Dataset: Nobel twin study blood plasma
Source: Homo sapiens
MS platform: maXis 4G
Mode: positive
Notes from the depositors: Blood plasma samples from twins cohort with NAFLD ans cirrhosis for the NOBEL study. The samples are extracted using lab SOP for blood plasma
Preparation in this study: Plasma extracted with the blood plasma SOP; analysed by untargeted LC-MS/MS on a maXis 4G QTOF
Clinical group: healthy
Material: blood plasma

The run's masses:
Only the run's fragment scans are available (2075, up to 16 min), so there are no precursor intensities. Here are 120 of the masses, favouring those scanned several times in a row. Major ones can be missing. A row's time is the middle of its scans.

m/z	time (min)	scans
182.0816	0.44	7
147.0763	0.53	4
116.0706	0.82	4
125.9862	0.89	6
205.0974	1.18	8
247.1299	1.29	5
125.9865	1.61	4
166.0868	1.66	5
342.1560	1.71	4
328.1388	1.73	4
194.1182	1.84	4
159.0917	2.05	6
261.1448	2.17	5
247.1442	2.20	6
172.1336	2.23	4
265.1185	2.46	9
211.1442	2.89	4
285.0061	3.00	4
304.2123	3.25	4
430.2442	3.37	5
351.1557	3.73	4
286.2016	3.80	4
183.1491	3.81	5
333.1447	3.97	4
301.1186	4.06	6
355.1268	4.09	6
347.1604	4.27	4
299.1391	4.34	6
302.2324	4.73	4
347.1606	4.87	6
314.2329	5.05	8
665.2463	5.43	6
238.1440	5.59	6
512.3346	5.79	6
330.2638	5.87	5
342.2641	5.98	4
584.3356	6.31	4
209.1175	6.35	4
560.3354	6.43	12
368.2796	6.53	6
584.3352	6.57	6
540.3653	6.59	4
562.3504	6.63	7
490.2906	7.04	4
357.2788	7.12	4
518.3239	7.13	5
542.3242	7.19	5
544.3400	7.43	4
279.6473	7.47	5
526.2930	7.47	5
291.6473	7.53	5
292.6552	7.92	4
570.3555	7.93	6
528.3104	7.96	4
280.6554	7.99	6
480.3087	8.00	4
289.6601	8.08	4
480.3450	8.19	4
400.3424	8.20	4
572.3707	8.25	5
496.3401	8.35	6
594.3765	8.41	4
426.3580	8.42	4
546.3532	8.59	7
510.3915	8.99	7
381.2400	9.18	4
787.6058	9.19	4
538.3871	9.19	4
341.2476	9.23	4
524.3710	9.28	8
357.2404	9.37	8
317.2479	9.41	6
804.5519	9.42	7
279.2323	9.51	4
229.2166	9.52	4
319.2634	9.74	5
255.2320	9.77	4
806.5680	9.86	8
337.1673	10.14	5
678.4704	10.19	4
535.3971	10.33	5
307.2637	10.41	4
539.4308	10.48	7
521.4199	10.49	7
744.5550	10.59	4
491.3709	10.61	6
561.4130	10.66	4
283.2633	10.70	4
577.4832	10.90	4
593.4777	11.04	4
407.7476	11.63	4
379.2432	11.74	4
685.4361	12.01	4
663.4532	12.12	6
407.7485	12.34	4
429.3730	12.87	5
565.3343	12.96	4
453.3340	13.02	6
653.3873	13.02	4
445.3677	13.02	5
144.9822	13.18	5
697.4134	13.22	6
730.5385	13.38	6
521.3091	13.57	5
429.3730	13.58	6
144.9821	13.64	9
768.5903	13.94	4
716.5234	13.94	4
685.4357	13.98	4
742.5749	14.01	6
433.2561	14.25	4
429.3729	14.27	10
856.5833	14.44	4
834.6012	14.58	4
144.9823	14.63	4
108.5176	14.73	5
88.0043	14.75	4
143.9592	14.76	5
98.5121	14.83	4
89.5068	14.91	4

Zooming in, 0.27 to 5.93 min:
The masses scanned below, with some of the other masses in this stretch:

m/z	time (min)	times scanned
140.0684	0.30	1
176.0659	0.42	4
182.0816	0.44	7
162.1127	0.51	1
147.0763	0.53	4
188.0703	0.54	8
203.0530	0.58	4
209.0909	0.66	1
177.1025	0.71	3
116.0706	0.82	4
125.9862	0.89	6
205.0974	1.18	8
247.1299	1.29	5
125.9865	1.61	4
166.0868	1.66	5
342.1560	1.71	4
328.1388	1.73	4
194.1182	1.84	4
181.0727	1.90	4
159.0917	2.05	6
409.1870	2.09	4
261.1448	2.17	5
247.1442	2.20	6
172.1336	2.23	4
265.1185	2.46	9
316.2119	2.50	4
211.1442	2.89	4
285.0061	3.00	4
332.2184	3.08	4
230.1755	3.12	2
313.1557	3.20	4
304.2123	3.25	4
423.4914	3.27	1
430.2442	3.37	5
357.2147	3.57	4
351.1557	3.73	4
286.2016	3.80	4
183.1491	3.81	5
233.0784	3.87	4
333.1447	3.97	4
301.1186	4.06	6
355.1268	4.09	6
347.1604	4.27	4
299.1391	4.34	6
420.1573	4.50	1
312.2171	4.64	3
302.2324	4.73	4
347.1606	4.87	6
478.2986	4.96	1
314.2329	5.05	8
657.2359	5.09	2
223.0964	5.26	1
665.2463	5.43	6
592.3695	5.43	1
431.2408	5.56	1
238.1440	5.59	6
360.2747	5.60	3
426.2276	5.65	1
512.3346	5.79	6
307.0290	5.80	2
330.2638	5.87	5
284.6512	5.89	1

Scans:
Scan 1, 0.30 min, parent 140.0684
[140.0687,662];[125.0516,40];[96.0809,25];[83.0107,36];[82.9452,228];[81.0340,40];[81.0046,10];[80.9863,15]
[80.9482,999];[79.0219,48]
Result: Best ion formula, uncertain: C5H11NNaO2+. This ion alone may not settle the call. Some main peaks are unassigned, so the spectrum may be mixed.

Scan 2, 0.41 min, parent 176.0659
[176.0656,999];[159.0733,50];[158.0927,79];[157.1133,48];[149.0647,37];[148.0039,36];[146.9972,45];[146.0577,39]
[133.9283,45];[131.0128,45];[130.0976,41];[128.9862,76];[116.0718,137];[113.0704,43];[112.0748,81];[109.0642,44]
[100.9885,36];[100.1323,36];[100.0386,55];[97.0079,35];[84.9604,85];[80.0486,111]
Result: Small ions: 113.0704 C5H9N2O+, 100.0386 C4H6NO2+.

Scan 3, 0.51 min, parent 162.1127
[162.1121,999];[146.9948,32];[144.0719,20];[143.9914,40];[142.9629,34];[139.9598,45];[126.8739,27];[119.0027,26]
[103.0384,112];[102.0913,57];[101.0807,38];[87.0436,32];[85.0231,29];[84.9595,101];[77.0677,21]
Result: The ion is C7H16NO3+.

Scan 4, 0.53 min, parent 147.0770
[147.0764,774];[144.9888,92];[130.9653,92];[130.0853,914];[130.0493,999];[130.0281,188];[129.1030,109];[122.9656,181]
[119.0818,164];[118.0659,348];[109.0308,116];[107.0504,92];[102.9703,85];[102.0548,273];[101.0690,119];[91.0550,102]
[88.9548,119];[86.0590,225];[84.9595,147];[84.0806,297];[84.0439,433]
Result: The ion is C5H11N2O3+. A better scan would help confirm this.

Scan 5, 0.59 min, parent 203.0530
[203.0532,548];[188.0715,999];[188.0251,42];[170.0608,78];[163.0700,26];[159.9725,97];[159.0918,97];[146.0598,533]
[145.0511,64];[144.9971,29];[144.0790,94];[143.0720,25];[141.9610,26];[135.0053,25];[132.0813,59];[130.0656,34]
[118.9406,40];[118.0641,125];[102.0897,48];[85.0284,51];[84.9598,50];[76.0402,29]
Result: Likely calcium adduct ion: CaC6H15N2OS+.

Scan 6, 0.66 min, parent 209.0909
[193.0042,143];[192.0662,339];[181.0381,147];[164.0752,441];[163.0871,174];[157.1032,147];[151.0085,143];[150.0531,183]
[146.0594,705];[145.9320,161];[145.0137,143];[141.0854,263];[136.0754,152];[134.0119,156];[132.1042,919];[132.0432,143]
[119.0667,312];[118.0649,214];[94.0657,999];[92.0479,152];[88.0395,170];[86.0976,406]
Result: Best ion formula, uncertain: C10H13N2O3+. A better scan would help confirm this.

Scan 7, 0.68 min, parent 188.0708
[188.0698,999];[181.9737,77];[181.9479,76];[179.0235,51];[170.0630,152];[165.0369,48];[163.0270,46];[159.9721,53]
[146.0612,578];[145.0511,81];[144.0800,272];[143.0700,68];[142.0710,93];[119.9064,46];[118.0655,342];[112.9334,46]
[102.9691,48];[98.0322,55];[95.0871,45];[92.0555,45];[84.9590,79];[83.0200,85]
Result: The ion is C11H10NO2+.

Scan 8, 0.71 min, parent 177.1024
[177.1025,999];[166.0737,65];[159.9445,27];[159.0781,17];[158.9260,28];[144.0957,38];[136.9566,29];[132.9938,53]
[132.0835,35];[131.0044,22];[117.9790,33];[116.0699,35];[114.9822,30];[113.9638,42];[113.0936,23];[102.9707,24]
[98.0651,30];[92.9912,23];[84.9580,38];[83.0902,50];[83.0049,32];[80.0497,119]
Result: Ion C10H13N2O+, likely [M+H]+ of C10H12N2O; structure open.

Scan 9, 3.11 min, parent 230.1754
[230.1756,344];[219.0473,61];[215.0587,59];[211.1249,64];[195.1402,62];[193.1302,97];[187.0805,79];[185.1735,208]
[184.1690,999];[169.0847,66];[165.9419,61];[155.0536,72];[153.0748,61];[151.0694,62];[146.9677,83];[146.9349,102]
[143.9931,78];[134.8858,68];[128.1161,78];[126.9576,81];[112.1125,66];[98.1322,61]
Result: The ion is C12H24NO3+.
Fragment ions: 230.1756 C12H24NO3+ precursor; 184.1690 C11H22NO+ (CH2O2 lost); 112.1125 C7H14N+

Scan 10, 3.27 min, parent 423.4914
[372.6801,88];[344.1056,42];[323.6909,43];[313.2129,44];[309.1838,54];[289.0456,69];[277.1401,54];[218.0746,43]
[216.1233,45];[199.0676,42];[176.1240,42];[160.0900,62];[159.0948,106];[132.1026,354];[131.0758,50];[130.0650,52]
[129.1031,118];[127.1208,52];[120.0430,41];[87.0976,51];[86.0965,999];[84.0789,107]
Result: Small ions: 132.1026 C6H14NO2+, 130.0650 C9H8N+, 86.0965 C5H12N+.

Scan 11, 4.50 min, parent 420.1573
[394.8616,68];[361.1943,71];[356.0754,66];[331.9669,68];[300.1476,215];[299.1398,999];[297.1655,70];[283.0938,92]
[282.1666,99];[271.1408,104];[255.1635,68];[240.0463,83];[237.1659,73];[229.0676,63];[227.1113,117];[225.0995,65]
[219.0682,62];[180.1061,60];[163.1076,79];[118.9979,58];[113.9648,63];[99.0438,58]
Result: Small ions: 163.1076 C6H15N2O3+.

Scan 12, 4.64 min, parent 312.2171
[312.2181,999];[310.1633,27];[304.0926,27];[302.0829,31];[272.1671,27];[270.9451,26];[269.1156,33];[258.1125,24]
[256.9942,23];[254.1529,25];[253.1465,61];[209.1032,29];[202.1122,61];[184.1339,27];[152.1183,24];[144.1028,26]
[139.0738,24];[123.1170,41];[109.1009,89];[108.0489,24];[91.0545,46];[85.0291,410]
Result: The ion is C17H30NO4+.
Fragment ions: 312.2181 C17H30NO4+ precursor; 184.1339 C10H18NO2+; 144.1028 C7H14NO2+; 123.1170 C9H15+; 109.1009 C8H13+; 91.0545 C7H7+; 85.0291 C4H5O2+

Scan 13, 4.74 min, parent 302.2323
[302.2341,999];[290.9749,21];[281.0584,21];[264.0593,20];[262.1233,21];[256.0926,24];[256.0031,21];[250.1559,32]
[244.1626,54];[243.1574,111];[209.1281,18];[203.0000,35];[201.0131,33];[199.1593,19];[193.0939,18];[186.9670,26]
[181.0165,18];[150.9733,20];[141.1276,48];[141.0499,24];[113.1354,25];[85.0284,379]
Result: The ion is C16H32NO4+.
Fragment ions: 302.2341 C16H32NO4+ precursor; 141.1276 C9H17O+; 85.0284 C4H5O2+

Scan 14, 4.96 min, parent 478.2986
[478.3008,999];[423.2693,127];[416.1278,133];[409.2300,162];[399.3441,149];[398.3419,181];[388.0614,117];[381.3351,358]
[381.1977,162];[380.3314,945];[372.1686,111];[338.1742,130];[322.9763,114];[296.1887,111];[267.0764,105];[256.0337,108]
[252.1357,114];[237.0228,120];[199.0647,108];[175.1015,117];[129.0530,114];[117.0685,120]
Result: Best ion formula, uncertain: C27H44NO4S+.

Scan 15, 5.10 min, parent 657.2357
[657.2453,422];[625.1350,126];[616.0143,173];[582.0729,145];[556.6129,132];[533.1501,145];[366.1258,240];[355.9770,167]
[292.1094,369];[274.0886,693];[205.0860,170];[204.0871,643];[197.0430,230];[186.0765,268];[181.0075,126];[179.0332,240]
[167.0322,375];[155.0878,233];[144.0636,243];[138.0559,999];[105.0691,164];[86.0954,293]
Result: The ion is C25H41N2O18+.
Chance of each structure for C25H42N2O19 [M+H-H2O]+: 10% Adgggg, CC(=O)NC1C(O)CC(OC2C(O)C(CO)OC(OC3C(O)C(CO)OC(O)C3NC(C)=O)C2O)(C(=O)O)OC1C(O)C(O)CO; 9% 6'-SLN, CC(=O)NC1C(O)OC(CO)C(OC2OC(COC3(C(=O)O)CC(O)C(NC(C)=O)C(C(O)C(O)CO)O3)C(O)C(O)C2O)C1O; 81% something else
Fragment ions: 533.1501 C22H29O15+; 366.1258 C10H24NO13+; 292.1094 C19H16O3+•; 205.0860 C12H13O3+; 204.0871 C8H14NO5+; 186.0765 C8H12NO4+; 179.0332 C9H7O4+; 138.0559 C7H8NO2+; 105.0691 C8H9+

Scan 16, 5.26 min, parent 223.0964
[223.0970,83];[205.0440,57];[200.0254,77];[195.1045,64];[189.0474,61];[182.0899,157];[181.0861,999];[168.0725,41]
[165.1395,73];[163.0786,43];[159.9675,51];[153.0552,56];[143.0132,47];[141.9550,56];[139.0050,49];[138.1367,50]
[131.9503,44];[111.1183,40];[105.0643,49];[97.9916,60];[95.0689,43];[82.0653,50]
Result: The ion is C12H15O4+.
Fragment ions: 223.0970 C12H15O4+ precursor; 181.0861 C10H13O3+ (C2H2O lost); 153.0552 C8H9O3+ (C4H6O lost)

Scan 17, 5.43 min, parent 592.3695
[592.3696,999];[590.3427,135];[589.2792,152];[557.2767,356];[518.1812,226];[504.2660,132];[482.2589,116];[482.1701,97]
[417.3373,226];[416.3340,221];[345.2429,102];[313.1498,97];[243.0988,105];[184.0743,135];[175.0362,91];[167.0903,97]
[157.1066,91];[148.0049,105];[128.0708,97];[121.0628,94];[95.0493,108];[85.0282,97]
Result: Small ions: 128.0708 C6H10NO2+, 95.0493 C6H7O+, 85.0282 C4H5O2+.

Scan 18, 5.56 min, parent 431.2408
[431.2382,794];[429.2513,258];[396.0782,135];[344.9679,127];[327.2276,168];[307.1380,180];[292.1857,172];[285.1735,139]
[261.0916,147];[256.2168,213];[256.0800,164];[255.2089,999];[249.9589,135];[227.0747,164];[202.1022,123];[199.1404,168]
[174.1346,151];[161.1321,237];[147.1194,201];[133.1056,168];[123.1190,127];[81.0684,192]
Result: Best ion formula, uncertain: C23H36NaO6+. Some main peaks are unassigned, so the spectrum may be mixed.

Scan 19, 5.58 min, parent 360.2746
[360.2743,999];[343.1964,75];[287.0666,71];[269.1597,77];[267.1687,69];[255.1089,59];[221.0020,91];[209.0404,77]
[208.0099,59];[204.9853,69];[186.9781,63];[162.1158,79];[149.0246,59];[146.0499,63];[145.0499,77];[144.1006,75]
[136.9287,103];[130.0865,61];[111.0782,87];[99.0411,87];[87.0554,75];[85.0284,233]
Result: Lipid: CAR 12:0;O (C19H37NO5, [M+H]+). The places of the oxygens and of any double bond are not determined.
Fragment ions: 360.2743 C19H38NO5+ precursor; 145.0499 C6H9O4+; 130.0865 C6H12NO2+; 85.0284 C4H5O2+

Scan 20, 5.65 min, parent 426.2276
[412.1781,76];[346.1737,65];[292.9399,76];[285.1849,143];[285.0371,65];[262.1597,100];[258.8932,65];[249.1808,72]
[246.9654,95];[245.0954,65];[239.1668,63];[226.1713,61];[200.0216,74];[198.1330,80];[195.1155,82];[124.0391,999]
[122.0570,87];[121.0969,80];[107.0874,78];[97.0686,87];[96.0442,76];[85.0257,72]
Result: The ion is C25H32NO5+.
Fragment ions: 285.1849 C19H25O2+; 262.1597 C19H20N+; 124.0391 C6H6NO2+; 96.0442 C5H6NO+

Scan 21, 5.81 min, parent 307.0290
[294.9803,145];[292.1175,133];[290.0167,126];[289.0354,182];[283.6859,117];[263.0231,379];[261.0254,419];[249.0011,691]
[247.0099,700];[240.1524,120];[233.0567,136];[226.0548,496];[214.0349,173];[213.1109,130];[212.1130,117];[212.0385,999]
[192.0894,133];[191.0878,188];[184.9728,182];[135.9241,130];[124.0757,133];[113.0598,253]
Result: Tentative formulas, best first: C14H12ClN2O2S+, score 0.16.

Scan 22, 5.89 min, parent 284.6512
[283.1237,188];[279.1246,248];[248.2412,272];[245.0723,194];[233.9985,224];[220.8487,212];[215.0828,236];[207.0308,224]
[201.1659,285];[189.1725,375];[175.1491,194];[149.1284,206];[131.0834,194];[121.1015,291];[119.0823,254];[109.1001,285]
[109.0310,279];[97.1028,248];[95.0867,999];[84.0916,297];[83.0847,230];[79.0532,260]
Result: Not annotated.

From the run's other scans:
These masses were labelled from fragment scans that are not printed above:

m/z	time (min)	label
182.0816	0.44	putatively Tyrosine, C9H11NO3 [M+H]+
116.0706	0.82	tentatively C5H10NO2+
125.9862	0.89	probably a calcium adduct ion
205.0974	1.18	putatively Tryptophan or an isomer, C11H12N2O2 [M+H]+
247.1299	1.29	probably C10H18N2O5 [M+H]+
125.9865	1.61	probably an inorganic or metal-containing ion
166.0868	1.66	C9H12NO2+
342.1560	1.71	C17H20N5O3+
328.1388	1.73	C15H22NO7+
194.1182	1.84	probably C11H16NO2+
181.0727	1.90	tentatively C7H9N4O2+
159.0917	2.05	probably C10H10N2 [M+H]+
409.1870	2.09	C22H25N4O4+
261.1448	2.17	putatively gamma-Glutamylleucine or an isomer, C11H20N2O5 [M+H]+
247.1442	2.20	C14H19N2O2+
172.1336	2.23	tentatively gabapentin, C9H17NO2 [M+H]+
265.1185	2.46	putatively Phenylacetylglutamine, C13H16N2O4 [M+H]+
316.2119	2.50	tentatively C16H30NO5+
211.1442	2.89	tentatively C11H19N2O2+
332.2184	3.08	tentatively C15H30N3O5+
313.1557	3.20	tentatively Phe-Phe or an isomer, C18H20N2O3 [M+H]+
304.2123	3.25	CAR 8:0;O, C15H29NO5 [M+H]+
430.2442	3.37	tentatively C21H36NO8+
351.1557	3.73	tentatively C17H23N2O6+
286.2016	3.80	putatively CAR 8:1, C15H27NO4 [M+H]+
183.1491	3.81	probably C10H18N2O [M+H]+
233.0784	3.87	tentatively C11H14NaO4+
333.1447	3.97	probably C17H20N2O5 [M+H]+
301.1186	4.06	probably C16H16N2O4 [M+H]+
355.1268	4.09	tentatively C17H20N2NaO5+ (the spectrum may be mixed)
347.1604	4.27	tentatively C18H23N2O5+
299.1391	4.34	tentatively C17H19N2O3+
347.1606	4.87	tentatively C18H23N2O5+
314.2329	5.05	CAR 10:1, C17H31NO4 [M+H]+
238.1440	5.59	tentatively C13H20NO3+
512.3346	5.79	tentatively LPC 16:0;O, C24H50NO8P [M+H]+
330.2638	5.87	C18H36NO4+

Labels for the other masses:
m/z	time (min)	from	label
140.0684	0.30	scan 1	tentatively C5H11NNaO2+ (the spectrum may be mixed)
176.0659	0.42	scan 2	unlabelled
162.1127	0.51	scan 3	probably C7H16NO3+
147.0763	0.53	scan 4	probably C5H11N2O3+
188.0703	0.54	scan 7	probably C11H10NO2+
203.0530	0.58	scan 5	probably a calcium adduct ion
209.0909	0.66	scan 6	tentatively C10H13N2O3+
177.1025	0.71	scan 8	probably C10H12N2O [M+H]+
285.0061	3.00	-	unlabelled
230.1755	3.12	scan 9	C12H24NO3+
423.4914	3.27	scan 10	unlabelled
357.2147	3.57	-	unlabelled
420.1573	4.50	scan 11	unlabelled
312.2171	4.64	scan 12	C17H30NO4+
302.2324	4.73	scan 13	C16H32NO4+
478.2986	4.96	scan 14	tentatively C27H44NO4S+
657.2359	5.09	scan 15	C25H41N2O18+
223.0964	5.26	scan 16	C12H15O4+
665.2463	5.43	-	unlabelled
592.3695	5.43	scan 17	unlabelled
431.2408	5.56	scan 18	tentatively C23H36NaO6+ (the spectrum may be mixed)
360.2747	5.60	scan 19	CAR 12:0;O, C19H37NO5 [M+H]+
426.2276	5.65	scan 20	C25H32NO5+
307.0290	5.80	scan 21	unlabelled
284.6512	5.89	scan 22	unlabelled